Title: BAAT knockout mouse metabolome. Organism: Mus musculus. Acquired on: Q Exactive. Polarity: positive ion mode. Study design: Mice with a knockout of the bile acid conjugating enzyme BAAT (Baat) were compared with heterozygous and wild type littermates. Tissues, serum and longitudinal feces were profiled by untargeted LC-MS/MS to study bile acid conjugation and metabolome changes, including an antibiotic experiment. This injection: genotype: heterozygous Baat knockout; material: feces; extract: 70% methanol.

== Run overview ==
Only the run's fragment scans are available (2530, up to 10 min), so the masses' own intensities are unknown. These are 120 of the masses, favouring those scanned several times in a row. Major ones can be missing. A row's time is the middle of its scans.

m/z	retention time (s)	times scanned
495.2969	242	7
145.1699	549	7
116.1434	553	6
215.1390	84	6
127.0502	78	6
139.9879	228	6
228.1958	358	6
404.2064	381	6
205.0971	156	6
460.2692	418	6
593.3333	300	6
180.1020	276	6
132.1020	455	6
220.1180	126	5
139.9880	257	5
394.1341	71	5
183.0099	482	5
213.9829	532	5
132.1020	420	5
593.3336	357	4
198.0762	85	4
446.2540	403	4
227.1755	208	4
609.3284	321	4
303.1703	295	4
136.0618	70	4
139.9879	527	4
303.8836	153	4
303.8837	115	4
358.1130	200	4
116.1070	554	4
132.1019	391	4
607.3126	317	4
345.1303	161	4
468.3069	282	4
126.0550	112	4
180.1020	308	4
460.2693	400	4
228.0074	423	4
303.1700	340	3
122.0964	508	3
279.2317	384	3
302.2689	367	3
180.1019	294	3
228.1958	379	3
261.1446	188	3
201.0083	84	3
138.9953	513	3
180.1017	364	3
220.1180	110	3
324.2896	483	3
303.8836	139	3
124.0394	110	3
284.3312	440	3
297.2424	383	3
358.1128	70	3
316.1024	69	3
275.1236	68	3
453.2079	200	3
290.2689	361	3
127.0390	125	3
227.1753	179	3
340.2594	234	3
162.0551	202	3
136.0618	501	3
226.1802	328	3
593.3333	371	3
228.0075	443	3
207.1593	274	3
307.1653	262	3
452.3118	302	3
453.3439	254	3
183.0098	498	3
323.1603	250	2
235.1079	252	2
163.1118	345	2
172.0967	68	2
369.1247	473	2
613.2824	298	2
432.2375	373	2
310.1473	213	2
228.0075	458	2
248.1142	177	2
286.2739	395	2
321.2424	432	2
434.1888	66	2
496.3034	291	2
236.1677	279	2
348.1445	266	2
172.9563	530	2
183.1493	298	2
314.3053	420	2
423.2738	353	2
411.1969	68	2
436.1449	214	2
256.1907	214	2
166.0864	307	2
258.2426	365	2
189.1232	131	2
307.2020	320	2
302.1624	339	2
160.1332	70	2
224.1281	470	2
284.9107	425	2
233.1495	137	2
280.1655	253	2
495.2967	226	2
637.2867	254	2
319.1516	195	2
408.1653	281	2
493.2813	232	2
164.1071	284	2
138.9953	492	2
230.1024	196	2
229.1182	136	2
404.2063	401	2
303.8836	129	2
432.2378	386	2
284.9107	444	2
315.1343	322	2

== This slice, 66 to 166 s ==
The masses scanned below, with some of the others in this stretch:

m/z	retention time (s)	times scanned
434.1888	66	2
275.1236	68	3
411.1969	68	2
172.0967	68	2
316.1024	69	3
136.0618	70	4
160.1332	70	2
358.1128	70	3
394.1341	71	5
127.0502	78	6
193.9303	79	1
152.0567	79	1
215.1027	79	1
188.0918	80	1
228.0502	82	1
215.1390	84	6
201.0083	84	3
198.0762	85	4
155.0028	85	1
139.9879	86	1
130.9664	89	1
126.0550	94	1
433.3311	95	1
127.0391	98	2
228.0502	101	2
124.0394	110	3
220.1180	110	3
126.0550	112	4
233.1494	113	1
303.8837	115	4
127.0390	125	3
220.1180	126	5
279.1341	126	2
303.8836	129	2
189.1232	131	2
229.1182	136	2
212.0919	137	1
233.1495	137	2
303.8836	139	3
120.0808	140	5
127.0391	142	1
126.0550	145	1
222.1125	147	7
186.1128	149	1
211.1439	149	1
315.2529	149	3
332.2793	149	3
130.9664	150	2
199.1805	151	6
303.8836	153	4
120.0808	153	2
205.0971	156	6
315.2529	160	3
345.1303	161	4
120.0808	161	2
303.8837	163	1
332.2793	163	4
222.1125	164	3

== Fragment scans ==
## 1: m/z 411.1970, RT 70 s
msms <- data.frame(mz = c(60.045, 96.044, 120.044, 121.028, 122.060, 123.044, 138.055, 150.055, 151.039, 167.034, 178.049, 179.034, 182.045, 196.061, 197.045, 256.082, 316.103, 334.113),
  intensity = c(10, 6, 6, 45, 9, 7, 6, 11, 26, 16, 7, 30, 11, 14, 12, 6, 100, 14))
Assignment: Likely formula C16H27NO10 ([M+NH4]+, ion C16H31N2O10+). Likely class: Organooxygen compounds.
Annotated peaks: 60.045 = C2H6NO+; 96.044 = C5H6NO+; 120.044 = C7H6NO+; 121.028 = C7H5O2+; 122.060 = C7H8NO+; 123.044 = C7H7O2+; 138.055 = C7H8NO2+; 150.055 = C8H8NO2+; 151.039 = C8H7O3+; 167.034 = C8H7O4+; 178.049 = C9H8NO3+; 179.034 = C9H7O4+; 182.045 = C8H8NO4+; 196.061 = C9H10NO4+; 197.045 = C9H9O5+; 316.103 = C13H18NO8+; 334.113 = C13H20NO9+

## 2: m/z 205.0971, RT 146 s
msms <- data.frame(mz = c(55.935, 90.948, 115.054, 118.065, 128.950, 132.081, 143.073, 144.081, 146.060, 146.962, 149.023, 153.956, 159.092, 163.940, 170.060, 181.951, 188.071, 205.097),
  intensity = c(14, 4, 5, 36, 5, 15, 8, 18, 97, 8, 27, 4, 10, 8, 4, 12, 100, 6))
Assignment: [M+H]+, C11H12N2O2, NC(Cc1c[nH]c2ccccc12)C(=O)O, Tryptophan [level 2] Could also be O=C(O)CNCc1c[nH]c2ccccc12.
Annotated peaks: 115.054 = C9H7+ (loss of C2H6N2O2); 118.065 = C8H8N+ (loss of C3H5NO2); 132.081 = C9H10N+ (loss of C2H3NO2); 144.081 = C10H10N+ (loss of CH3NO2); 146.060 = C9H8NO+ (loss of C2H5NO); 159.092 = C10H11N2+ (loss of CH2O2); 170.060 = C11H8NO+ (loss of H2O + NH3); 188.071 = C11H10NO2+ (loss of NH3); 205.097 = precursor

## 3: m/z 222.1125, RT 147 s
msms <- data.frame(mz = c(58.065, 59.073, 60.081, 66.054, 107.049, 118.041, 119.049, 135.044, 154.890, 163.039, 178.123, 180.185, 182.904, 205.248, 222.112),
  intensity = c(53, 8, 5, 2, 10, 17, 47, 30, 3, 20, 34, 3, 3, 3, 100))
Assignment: Ion formula C12H16NO3+; adduct and structure open.
Annotated peaks: 58.065 = C3H8N+; 60.081 = C3H10N+; 107.049 = C7H7O+; 118.041 = C8H6O+•; 119.049 = C8H7O+; 135.044 = C8H7O2+ (loss of C4H9NO); 163.039 = C9H7O3+ (loss of C3H9N); 178.123 = C11H16NO+ (loss of CO2); 222.112 = precursor

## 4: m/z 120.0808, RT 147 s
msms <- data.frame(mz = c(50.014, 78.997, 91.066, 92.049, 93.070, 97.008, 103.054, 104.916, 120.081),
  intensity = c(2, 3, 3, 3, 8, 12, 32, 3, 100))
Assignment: Ion formula C8H10N+; adduct and structure open. Likely class: Organonitrogen compounds.
Annotated peaks: 92.049 = C6H6N+ (loss of C2H4); 93.070 = C7H9+ (loss of HCN); 103.054 = C8H7+ (loss of NH3); 120.081 = precursor

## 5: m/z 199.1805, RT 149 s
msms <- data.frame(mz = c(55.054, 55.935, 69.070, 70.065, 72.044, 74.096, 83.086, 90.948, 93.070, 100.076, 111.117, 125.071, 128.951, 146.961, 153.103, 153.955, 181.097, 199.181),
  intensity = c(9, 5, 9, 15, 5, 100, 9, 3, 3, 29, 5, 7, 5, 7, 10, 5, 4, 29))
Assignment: Likely formula C11H22N2O ([M+H]+, ion C11H23N2O+). Likely class: Organic carbonic acids and derivatives.
Ranked candidates for C11H22N2O [M+H]+: 3-cyclohexyl-1,1-diethylurea, CCN(CC)C(=O)NC1CCCCC1 0.20; other 0.80
Annotated peaks: 55.054 = C4H7+; 69.070 = C5H9+; 70.065 = C4H8N+; 72.044 = C3H6NO+; 74.096 = C4H12N+; 83.086 = C6H11+; 100.076 = C5H10NO+ (loss of C6H13N); 111.117 = C8H15+ (loss of C3H8N2O); 199.181 = precursor

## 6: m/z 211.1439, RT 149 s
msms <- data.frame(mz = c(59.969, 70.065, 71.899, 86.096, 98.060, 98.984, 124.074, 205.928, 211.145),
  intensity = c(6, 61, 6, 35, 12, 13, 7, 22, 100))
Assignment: Likely formula C11H18N2O2 ([M+H]+, ion C11H19N2O2+). Likely class: Carboxylic acids and derivatives.
Ranked candidates for C11H18N2O2 [M+H]+: Cyclo(proline-leucine), CC(C)CC1NC(=O)C2CCCN2C1=O 0.33; other 0.67
Annotated peaks: 70.065 = C4H8N+; 86.096 = C5H12N+; 98.060 = C5H8NO+; 211.145 = precursor

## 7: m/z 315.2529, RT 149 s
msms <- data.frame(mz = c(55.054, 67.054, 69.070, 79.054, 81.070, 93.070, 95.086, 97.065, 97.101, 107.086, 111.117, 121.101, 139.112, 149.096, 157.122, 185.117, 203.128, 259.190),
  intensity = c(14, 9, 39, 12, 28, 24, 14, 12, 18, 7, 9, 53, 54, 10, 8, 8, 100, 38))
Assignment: [M+H]+ of Dibutyl sebacate (C18H34O4); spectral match. CCCCOC(=O)CCCCCCCCC(=O)OCCCC Isomers are not excluded.
Annotated peaks: 55.054 = C4H7+; 67.054 = C5H7+; 69.070 = C5H9+; 79.054 = C6H7+; 81.070 = C6H9+; 93.070 = C7H9+; 95.086 = C7H11+; 97.065 = C6H9O+; 97.101 = C7H13+; 107.086 = C8H11+; 111.117 = C8H15+; 121.101 = C9H13+; 139.112 = C9H15O+; 149.096 = C10H13O+; 157.122 = C9H17O2+ from *CCCCC(=O)OCCCC; 185.117 = C10H17O3+; 203.128 = C10H19O4+; 259.190 = C14H27O4+ from *OC(=O)CCCCCCCCC(=O)OCCCC

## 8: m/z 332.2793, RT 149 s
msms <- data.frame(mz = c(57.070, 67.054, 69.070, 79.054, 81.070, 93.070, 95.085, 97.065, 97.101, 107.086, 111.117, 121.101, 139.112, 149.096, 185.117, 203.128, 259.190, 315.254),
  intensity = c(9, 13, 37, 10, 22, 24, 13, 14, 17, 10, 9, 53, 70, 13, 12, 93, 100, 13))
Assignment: Ion formula C18H38NO4+; adduct and structure open. Likely class: Fatty Acyls.
Annotated peaks: 57.070 = C4H9+; 67.054 = C5H7+; 69.070 = C5H9+; 79.054 = C6H7+; 81.070 = C6H9+; 93.070 = C7H9+; 95.085 = C7H11+; 97.065 = C6H9O+; 97.101 = C7H13+; 107.086 = C8H11+; 111.117 = C8H15+; 121.101 = C9H13+; 139.112 = C9H15O+; 149.096 = C10H13O+; 203.128 = C10H19O4+; 259.190 = C14H27O4+ (loss of C4H11N); 315.254 = C18H35O4+ (loss of NH3)

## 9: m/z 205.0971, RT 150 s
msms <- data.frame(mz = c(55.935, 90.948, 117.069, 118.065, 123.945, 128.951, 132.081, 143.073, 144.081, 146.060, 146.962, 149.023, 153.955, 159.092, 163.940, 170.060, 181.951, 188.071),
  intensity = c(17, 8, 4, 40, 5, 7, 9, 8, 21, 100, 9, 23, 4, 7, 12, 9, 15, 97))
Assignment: Level 2: Tryptophan | C11H12N2O2 | [M+H]+ | NC(Cc1c[nH]c2ccccc12)C(=O)O. (Organoheterocyclic compounds > Indoles and derivatives).
Annotated peaks: 117.069 = C9H9+ (loss of C2H4N2O2); 118.065 = C8H8N+ from *c1c[nH]c2ccccc12; 132.081 = C9H10N+ from *Cc1c[nH]c2ccccc12; 144.081 = C10H10N+ (loss of CH3NO2); 146.060 = C9H8NO+ (loss of C2H5NO); 159.092 = C10H11N2+ tryptophan immonium; 170.060 = C11H8NO+ (loss of H2O + NH3); 188.071 = C11H10NO2+ (loss of NH3)

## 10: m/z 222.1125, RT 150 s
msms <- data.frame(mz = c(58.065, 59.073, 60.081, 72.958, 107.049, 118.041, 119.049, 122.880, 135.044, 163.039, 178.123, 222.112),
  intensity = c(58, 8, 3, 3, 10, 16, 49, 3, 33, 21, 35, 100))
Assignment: Ion formula C12H16NO3+; adduct and structure open.
Annotated peaks: 58.065 = C3H8N+; 60.081 = C3H10N+; 107.049 = C7H7O+; 118.041 = C8H6O+•; 119.049 = C8H7O+; 135.044 = C8H7O2+ (loss of C4H9NO); 163.039 = C9H7O3+ (loss of C3H9N); 178.123 = C11H16NO+ (loss of CO2); 222.112 = precursor

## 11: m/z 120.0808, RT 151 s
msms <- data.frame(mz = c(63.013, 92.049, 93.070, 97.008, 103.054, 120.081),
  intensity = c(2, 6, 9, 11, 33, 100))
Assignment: Ion formula C8H10N+; adduct and structure open.
Annotated peaks: 92.049 = C6H6N+ (loss of C2H4); 93.070 = C7H9+ (loss of HCN); 103.054 = C8H7+ (loss of NH3); 120.081 = precursor

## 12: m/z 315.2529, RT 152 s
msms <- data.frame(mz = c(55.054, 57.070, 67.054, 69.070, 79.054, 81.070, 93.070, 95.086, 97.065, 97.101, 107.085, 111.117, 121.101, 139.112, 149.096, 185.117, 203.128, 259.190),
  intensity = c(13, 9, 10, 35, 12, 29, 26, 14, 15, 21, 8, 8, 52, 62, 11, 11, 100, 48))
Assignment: Dibutyl sebacate, C18H34O4, [M+H]+, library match (level 2). SMILES CCCCOC(=O)CCCCCCCCC(=O)OCCCC.
Annotated peaks: 55.054 = C4H7+; 57.070 = C4H9+ from *CCCC; 67.054 = C5H7+; 69.070 = C5H9+; 79.054 = C6H7+; 81.070 = C6H9+; 93.070 = C7H9+; 95.086 = C7H11+; 97.065 = C6H9O+; 97.101 = C7H13+; 107.085 = C8H11+; 111.117 = C8H15+; 121.101 = C9H13+; 139.112 = C9H15O+; 149.096 = C10H13O+; 185.117 = C10H17O3+; 203.128 = C10H19O4+; 259.190 = C14H27O4+ from *OC(=O)CCCCCCCCC(=O)OCCCC

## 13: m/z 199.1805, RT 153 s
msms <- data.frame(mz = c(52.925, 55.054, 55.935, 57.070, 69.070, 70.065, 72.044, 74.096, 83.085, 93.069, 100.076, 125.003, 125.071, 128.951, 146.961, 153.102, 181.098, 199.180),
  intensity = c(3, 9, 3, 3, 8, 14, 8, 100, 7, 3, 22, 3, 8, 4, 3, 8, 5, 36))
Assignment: Likely formula C11H22N2O ([M+H]+, ion C11H23N2O+). Likely class: Organic carbonic acids and derivatives.
Ranked candidates for C11H22N2O [M+H]+: 3-cyclohexyl-1,1-diethylurea, CCN(CC)C(=O)NC1CCCCC1 0.20; other 0.80
Annotated peaks: 55.054 = C4H7+; 69.070 = C5H9+; 70.065 = C4H8N+; 72.044 = C3H6NO+; 74.096 = C4H12N+; 83.085 = C6H11+; 100.076 = C5H10NO+ (loss of C6H13N); 199.180 = precursor

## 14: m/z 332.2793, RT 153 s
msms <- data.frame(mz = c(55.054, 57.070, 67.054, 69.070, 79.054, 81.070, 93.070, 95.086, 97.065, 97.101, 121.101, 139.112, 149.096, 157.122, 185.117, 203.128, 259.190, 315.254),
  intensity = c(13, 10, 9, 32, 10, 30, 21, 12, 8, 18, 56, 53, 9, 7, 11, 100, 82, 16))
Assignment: [M+NH4]+ of C18H34O4: Dibutyl sebacate, CCCCOC(=O)CCCCCCCCC(=O)OCCCC. Likely class: Fatty Acyls.
Ranked candidates for C18H34O4 [M+NH4]+: Dibutyl sebacate, CCCCOC(=O)CCCCCCCCC(=O)OCCCC 0.95; other 0.05
Annotated peaks: 55.054 = C4H7+; 57.070 = C4H9+ from *CCCC; 67.054 = C5H7+; 69.070 = C5H9+; 79.054 = C6H7+; 81.070 = C6H9+; 93.070 = C7H9+; 95.086 = C7H11+; 97.065 = C6H9O+; 97.101 = C7H13+; 121.101 = C9H13+; 139.112 = C9H15O+; 149.096 = C10H13O+; 157.122 = C9H17O2+ from *CCCCC(=O)OCCCC; 203.128 = C10H19O4+; 259.190 = C14H27O4+ from *OC(=O)CCCCCCCCC(=O)OCCCC

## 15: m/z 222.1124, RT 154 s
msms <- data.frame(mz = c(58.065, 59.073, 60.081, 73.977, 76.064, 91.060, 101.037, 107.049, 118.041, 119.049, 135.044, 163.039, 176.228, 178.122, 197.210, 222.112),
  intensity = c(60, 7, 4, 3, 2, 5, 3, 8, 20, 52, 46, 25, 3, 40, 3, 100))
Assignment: Ion formula C12H16NO3+; adduct and structure open.
Annotated peaks: 58.065 = C3H8N+; 60.081 = C3H10N+; 107.049 = C7H7O+; 118.041 = C8H6O+•; 119.049 = C8H7O+; 135.044 = C8H7O2+ (loss of C4H9NO); 163.039 = C9H7O3+ (loss of C3H9N); 178.122 = C11H16NO+ (loss of CO2); 222.112 = precursor

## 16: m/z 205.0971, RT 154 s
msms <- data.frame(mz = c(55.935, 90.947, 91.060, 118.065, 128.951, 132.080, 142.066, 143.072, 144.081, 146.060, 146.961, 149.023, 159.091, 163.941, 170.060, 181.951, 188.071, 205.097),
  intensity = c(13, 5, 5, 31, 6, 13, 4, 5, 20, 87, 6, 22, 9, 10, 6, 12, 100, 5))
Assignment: Level 2: Tryptophan | C11H12N2O2 | [M+H]+ | NC(Cc1c[nH]c2ccccc12)C(=O)O. Class: Organoheterocyclic compounds / Indoles and derivatives.
Annotated peaks: 118.065 = C8H8N+ from *c1c[nH]c2ccccc12; 132.080 = C9H10N+ from *Cc1c[nH]c2ccccc12; 142.066 = C10H8N+ (loss of CH5NO2); 144.081 = C10H10N+ (loss of CH3NO2); 146.060 = C9H8NO+ (loss of C2H5NO); 159.091 = C10H11N2+ tryptophan immonium; 170.060 = C11H8NO+ (loss of H2O + NH3); 188.071 = C11H10NO2+ (loss of NH3); 205.097 = precursor

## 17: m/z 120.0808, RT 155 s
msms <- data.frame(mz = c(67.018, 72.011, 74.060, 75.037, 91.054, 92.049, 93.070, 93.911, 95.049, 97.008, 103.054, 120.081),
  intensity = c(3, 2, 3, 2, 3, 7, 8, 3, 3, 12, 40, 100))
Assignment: Ion formula C8H10N+; adduct and structure open. Likely class: Organonitrogen compounds.
Annotated peaks: 91.054 = C7H7+ (loss of CH3N); 92.049 = C6H6N+ (loss of C2H4); 93.070 = C7H9+ (loss of HCN); 103.054 = C8H7+ (loss of NH3); 120.081 = precursor

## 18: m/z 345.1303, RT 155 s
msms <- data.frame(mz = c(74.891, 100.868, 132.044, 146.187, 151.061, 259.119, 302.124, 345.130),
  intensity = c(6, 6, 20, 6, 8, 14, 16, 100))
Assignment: Ion formula C15H17N6O4+; adduct and structure open. May be an in-source fragment.
Annotated peaks: 132.044 = C8H6NO+; 151.061 = C6H7N4O+; 259.119 = C13H15N4O2+ (loss of C2H2N2O2); 302.124 = C14H16N5O3+ (loss of HNCO); 345.130 = precursor

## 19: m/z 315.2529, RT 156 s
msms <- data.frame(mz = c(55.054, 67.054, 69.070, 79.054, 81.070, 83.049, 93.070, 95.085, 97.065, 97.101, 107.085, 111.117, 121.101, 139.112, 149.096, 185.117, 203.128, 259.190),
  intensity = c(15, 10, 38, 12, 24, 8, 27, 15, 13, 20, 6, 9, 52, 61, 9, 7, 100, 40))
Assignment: Neutral formula C18H34O4 ([M+H]+); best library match Dibutyl sebacate, SMILES CCCCOC(=O)CCCCCCCCC(=O)OCCCC.
Annotated peaks: 55.054 = C4H7+; 67.054 = C5H7+; 69.070 = C5H9+; 79.054 = C6H7+; 81.070 = C6H9+; 83.049 = C5H7O+; 93.070 = C7H9+; 95.085 = C7H11+; 97.065 = C6H9O+; 97.101 = C7H13+; 107.085 = C8H11+; 111.117 = C8H15+; 121.101 = C9H13+; 139.112 = C9H15O+; 149.096 = C10H13O+; 185.117 = C10H17O3+; 203.128 = C10H19O4+; 259.190 = C14H27O4+ from *OC(=O)CCCCCCCCC(=O)OCCCC

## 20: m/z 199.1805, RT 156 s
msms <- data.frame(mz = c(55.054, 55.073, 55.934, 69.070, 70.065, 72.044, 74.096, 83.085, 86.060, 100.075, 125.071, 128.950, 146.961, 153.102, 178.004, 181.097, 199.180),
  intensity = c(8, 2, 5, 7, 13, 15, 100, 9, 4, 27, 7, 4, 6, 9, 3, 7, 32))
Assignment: Likely formula C11H22N2O ([M+H]+, ion C11H23N2O+). Likely class: Organic carbonic acids and derivatives.
Ranked candidates for C11H22N2O [M+H]+: 3-cyclohexyl-1,1-diethylurea, CCN(CC)C(=O)NC1CCCCC1 0.39; 3-(cyclopentylmethyl)-1,1-diethylurea, CCN(CC)C(=O)NCC1CCCC1 0.03; other 0.58
Annotated peaks: 55.054 = C4H7+; 69.070 = C5H9+; 70.065 = C4H8N+; 72.044 = C3H6NO+; 74.096 = C4H12N+; 83.085 = C6H11+; 100.075 = C5H10NO+ (loss of C6H13N); 199.180 = precursor

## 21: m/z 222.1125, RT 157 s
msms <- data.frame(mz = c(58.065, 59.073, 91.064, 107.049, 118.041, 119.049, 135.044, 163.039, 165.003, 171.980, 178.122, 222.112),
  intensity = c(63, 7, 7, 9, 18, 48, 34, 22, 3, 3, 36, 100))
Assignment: Ion formula C12H16NO3+; adduct and structure open.
Annotated peaks: 58.065 = C3H8N+; 107.049 = C7H7O+; 118.041 = C8H6O+•; 119.049 = C8H7O+; 135.044 = C8H7O2+ (loss of C4H9NO); 163.039 = C9H7O3+ (loss of C3H9N); 178.122 = C11H16NO+ (loss of CO2); 222.112 = precursor

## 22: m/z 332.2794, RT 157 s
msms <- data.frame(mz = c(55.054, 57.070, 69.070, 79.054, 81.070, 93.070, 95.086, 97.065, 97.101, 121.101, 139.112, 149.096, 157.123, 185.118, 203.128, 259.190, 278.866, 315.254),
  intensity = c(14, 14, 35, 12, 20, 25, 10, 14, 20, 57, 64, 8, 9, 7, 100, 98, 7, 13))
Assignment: [M+NH4]+ of C18H34O4: Dibutyl sebacate, CCCCOC(=O)CCCCCCCCC(=O)OCCCC. Likely class: Fatty Acyls.
Ranked candidates for C18H34O4 [M+NH4]+: Dibutyl sebacate, CCCCOC(=O)CCCCCCCCC(=O)OCCCC 0.95; other 0.05
Annotated peaks: 55.054 = C4H7+; 57.070 = C4H9+ from *CCCC; 69.070 = C5H9+; 79.054 = C6H7+; 81.070 = C6H9+; 93.070 = C7H9+; 95.086 = C7H11+; 97.065 = C6H9O+; 97.101 = C7H13+; 121.101 = C9H13+; 139.112 = C9H15O+; 149.096 = C10H13O+; 157.123 = C9H17O2+ from *CCCCC(=O)OCCCC; 203.128 = C10H19O4+; 259.190 = C14H27O4+ from *OC(=O)CCCCCCCCC(=O)OCCCC; 315.254 = C18H35O4+ (loss of NH3)

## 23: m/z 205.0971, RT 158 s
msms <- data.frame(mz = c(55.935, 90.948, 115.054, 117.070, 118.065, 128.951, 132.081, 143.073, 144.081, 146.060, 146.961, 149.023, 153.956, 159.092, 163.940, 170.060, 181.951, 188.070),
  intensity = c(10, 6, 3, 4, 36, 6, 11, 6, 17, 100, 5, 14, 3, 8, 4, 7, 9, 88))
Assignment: [M+H]+, C11H12N2O2, NC(Cc1c[nH]c2ccccc12)C(=O)O, Tryptophan [level 2]. Compound class: Organoheterocyclic compounds > Indoles and derivatives.
Annotated peaks: 115.054 = C9H7+ (loss of C2H6N2O2); 117.070 = C9H9+ (loss of C2H4N2O2); 118.065 = C8H8N+ from *c1c[nH]c2ccccc12; 132.081 = C9H10N+ from *Cc1c[nH]c2ccccc12; 144.081 = C10H10N+ (loss of CH3NO2); 146.060 = C9H8NO+ (loss of C2H5NO); 159.092 = C10H11N2+ tryptophan immonium; 170.060 = C11H8NO+ (loss of H2O + NH3); 188.070 = C11H10NO2+ (loss of NH3)

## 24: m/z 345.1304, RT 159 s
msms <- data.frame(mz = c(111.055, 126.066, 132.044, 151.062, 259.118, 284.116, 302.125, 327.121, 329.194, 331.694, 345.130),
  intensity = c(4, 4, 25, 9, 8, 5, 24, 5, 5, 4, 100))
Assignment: Ion formula C15H17N6O4+; adduct and structure open. May be an in-source fragment.
Annotated peaks: 111.055 = C5H7N2O+; 126.066 = C5H8N3O+; 132.044 = C8H6NO+; 151.062 = C6H7N4O+; 259.118 = C13H15N4O2+ (loss of C2H2N2O2); 302.125 = C14H16N5O3+ (loss of HNCO); 345.130 = precursor

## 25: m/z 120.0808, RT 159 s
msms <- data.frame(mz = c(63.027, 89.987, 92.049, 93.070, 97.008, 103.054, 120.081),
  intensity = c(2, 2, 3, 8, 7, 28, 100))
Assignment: Ion formula C8H10N+; adduct and structure open. Likely class: Organonitrogen compounds.
Annotated peaks: 92.049 = C6H6N+ (loss of C2H4); 93.070 = C7H9+ (loss of HCN); 103.054 = C8H7+ (loss of NH3); 120.081 = precursor

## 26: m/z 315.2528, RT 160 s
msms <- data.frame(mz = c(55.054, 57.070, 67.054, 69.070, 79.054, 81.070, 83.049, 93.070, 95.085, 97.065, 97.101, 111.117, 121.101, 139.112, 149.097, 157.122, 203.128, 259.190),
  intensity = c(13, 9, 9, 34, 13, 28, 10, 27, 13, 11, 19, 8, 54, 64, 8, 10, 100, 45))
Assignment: Putatively Dibutyl sebacate (C18H34O4, [M+H]+): CCCCOC(=O)CCCCCCCCC(=O)OCCCC.
Annotated peaks: 55.054 = C4H7+; 57.070 = C4H9+ from *CCCC; 67.054 = C5H7+; 69.070 = C5H9+; 79.054 = C6H7+; 81.070 = C6H9+; 83.049 = C5H7O+; 93.070 = C7H9+; 95.085 = C7H11+; 97.065 = C6H9O+; 97.101 = C7H13+; 111.117 = C8H15+; 121.101 = C9H13+; 139.112 = C9H15O+; 149.097 = C10H13O+; 157.122 = C9H17O2+ from *CCCCC(=O)OCCCC; 203.128 = C10H19O4+; 259.190 = C14H27O4+ from *OC(=O)CCCCCCCCC(=O)OCCCC

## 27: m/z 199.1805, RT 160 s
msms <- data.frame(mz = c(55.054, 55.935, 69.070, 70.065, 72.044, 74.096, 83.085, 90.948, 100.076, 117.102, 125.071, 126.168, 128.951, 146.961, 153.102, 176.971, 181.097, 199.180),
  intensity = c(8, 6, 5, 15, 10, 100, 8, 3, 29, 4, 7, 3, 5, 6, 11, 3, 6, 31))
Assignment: Likely formula C11H22N2O ([M+H]+, ion C11H23N2O+).
Ranked candidates for C11H22N2O [M+H]+: 3-cyclohexyl-1,1-diethylurea, CCN(CC)C(=O)NC1CCCCC1 0.20; other 0.80
Annotated peaks: 55.054 = C4H7+; 69.070 = C5H9+; 70.065 = C4H8N+; 72.044 = C3H6NO+; 74.096 = C4H12N+; 83.085 = C6H11+; 100.076 = C5H10NO+ (loss of C6H13N); 199.180 = precursor

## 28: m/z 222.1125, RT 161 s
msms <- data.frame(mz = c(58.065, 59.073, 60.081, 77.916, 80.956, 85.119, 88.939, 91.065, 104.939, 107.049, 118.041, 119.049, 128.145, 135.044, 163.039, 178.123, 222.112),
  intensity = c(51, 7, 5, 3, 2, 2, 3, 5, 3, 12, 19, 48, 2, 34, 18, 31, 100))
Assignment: Ion formula C12H16NO3+; adduct and structure open.
Annotated peaks: 58.065 = C3H8N+; 60.081 = C3H10N+; 107.049 = C7H7O+; 118.041 = C8H6O+•; 119.049 = C8H7O+; 135.044 = C8H7O2+ (loss of C4H9NO); 163.039 = C9H7O3+ (loss of C3H9N); 178.123 = C11H16NO+ (loss of CO2); 222.112 = precursor

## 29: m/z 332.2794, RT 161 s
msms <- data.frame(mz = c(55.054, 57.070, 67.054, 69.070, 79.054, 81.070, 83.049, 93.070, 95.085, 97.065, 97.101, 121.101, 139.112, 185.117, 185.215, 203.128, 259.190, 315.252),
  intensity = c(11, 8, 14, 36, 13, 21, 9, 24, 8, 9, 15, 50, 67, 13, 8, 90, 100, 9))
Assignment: [M+NH4]+ of C18H34O4: Dibutyl sebacate, CCCCOC(=O)CCCCCCCCC(=O)OCCCC. Likely class: Fatty Acyls.
Ranked candidates for C18H34O4 [M+NH4]+: Dibutyl sebacate, CCCCOC(=O)CCCCCCCCC(=O)OCCCC 0.95; other 0.05
Annotated peaks: 55.054 = C4H7+; 57.070 = C4H9+ from *CCCC; 67.054 = C5H7+; 69.070 = C5H9+; 79.054 = C6H7+; 81.070 = C6H9+; 83.049 = C5H7O+; 93.070 = C7H9+; 95.085 = C7H11+; 97.065 = C6H9O+; 97.101 = C7H13+; 121.101 = C9H13+; 139.112 = C9H15O+; 203.128 = C10H19O4+; 259.190 = C14H27O4+ from *OC(=O)CCCCCCCCC(=O)OCCCC; 315.252 = C18H35O4+ (loss of NH3)

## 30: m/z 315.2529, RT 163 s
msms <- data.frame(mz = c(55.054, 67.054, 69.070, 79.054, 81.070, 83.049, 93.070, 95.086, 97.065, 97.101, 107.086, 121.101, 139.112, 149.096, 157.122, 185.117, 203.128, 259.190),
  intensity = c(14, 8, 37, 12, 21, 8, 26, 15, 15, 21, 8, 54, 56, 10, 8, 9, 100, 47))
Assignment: [M+H]+, C18H34O4, CCCCOC(=O)CCCCCCCCC(=O)OCCCC, Dibutyl sebacate [level 2].
Annotated peaks: 55.054 = C4H7+; 67.054 = C5H7+; 69.070 = C5H9+; 79.054 = C6H7+; 81.070 = C6H9+; 83.049 = C5H7O+; 93.070 = C7H9+; 95.086 = C7H11+; 97.065 = C6H9O+; 97.101 = C7H13+; 107.086 = C8H11+; 121.101 = C9H13+; 139.112 = C9H15O+; 149.096 = C10H13O+; 157.122 = C9H17O2+ from *CCCCC(=O)OCCCC; 185.117 = C10H17O3+; 203.128 = C10H19O4+; 259.190 = C14H27O4+ from *OC(=O)CCCCCCCCC(=O)OCCCC

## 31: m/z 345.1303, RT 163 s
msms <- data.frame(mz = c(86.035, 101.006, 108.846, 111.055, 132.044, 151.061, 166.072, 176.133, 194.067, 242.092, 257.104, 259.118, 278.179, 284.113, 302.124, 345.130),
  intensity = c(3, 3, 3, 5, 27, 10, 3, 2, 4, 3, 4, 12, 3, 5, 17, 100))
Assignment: Ion formula C15H17N6O4+; adduct and structure open. May be an in-source fragment.
Annotated peaks: 111.055 = C5H7N2O+; 132.044 = C8H6NO+; 151.061 = C6H7N4O+; 166.072 = C6H8N5O+; 194.067 = C7H8N5O2+; 242.092 = C13H12N3O2+; 257.104 = C13H13N4O2+ (loss of C2H4N2O2); 259.118 = C13H15N4O2+ (loss of C2H2N2O2); 302.124 = C14H16N5O3+ (loss of HNCO); 345.130 = precursor

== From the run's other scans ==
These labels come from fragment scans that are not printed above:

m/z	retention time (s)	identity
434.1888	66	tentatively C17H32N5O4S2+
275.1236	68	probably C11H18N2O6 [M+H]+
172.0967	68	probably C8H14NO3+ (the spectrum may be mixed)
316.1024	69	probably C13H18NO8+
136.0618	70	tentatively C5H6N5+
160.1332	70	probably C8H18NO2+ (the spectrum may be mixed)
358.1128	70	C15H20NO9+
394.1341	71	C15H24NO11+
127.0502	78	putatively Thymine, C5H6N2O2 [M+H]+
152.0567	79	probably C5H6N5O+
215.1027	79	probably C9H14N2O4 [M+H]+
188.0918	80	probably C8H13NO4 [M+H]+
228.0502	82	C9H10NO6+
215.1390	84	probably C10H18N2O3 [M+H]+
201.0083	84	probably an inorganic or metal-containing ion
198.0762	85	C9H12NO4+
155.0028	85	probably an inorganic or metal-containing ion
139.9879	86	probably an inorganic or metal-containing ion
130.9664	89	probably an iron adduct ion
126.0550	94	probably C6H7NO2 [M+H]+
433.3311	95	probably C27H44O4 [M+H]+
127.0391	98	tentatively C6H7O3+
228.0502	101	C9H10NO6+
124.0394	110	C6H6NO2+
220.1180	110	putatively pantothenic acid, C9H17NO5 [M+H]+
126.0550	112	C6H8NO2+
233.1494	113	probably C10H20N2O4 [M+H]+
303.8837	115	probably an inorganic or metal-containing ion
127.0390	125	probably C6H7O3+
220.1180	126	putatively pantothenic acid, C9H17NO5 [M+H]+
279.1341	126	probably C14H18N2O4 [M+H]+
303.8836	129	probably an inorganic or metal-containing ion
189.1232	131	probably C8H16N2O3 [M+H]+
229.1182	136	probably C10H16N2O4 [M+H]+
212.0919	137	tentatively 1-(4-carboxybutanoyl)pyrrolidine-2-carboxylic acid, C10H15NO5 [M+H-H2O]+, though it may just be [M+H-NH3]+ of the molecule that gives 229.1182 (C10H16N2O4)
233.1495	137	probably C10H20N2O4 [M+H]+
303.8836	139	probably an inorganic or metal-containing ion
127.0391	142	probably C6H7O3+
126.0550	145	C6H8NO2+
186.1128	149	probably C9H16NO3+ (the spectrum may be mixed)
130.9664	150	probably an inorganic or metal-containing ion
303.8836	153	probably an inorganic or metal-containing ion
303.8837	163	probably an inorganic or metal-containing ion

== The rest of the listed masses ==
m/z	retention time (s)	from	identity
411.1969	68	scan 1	probably C16H27NO10 [M+NH4]+
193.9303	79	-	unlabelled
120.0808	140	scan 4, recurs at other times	C8H10N+ (perhaps background, or a peak's tail)
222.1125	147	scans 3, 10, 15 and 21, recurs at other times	C12H16NO3+ (perhaps background, or a peak's tail)
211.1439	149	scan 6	probably C11H18N2O2 [M+H]+
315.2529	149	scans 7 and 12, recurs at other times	putatively Dibutyl sebacate, C18H34O4 [M+H]+, usually a lab contaminant (perhaps background, or a peak's tail)
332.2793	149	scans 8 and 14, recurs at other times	Dibutyl sebacate, C18H34O4 [M+NH4]+, usually a lab contaminant (perhaps background, or a peak's tail)
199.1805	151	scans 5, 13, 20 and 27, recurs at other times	probably C11H22N2O [M+H]+ (perhaps background, or a peak's tail)
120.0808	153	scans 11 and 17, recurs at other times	C8H10N+ (perhaps background, or a peak's tail)
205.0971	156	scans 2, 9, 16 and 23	putatively Tryptophan or an isomer, C11H12N2O2 [M+H]+
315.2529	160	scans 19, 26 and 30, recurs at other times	putatively Dibutyl sebacate, C18H34O4 [M+H]+, usually a lab contaminant (perhaps background, or a peak's tail)
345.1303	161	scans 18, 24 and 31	probably C15H17N6O4+
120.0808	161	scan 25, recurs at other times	C8H10N+ (perhaps background, or a peak's tail)
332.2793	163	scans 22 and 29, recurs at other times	Dibutyl sebacate, C18H34O4 [M+NH4]+, usually a lab contaminant (perhaps background, or a peak's tail)
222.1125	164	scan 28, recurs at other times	C12H16NO3+ (perhaps background, or a peak's tail)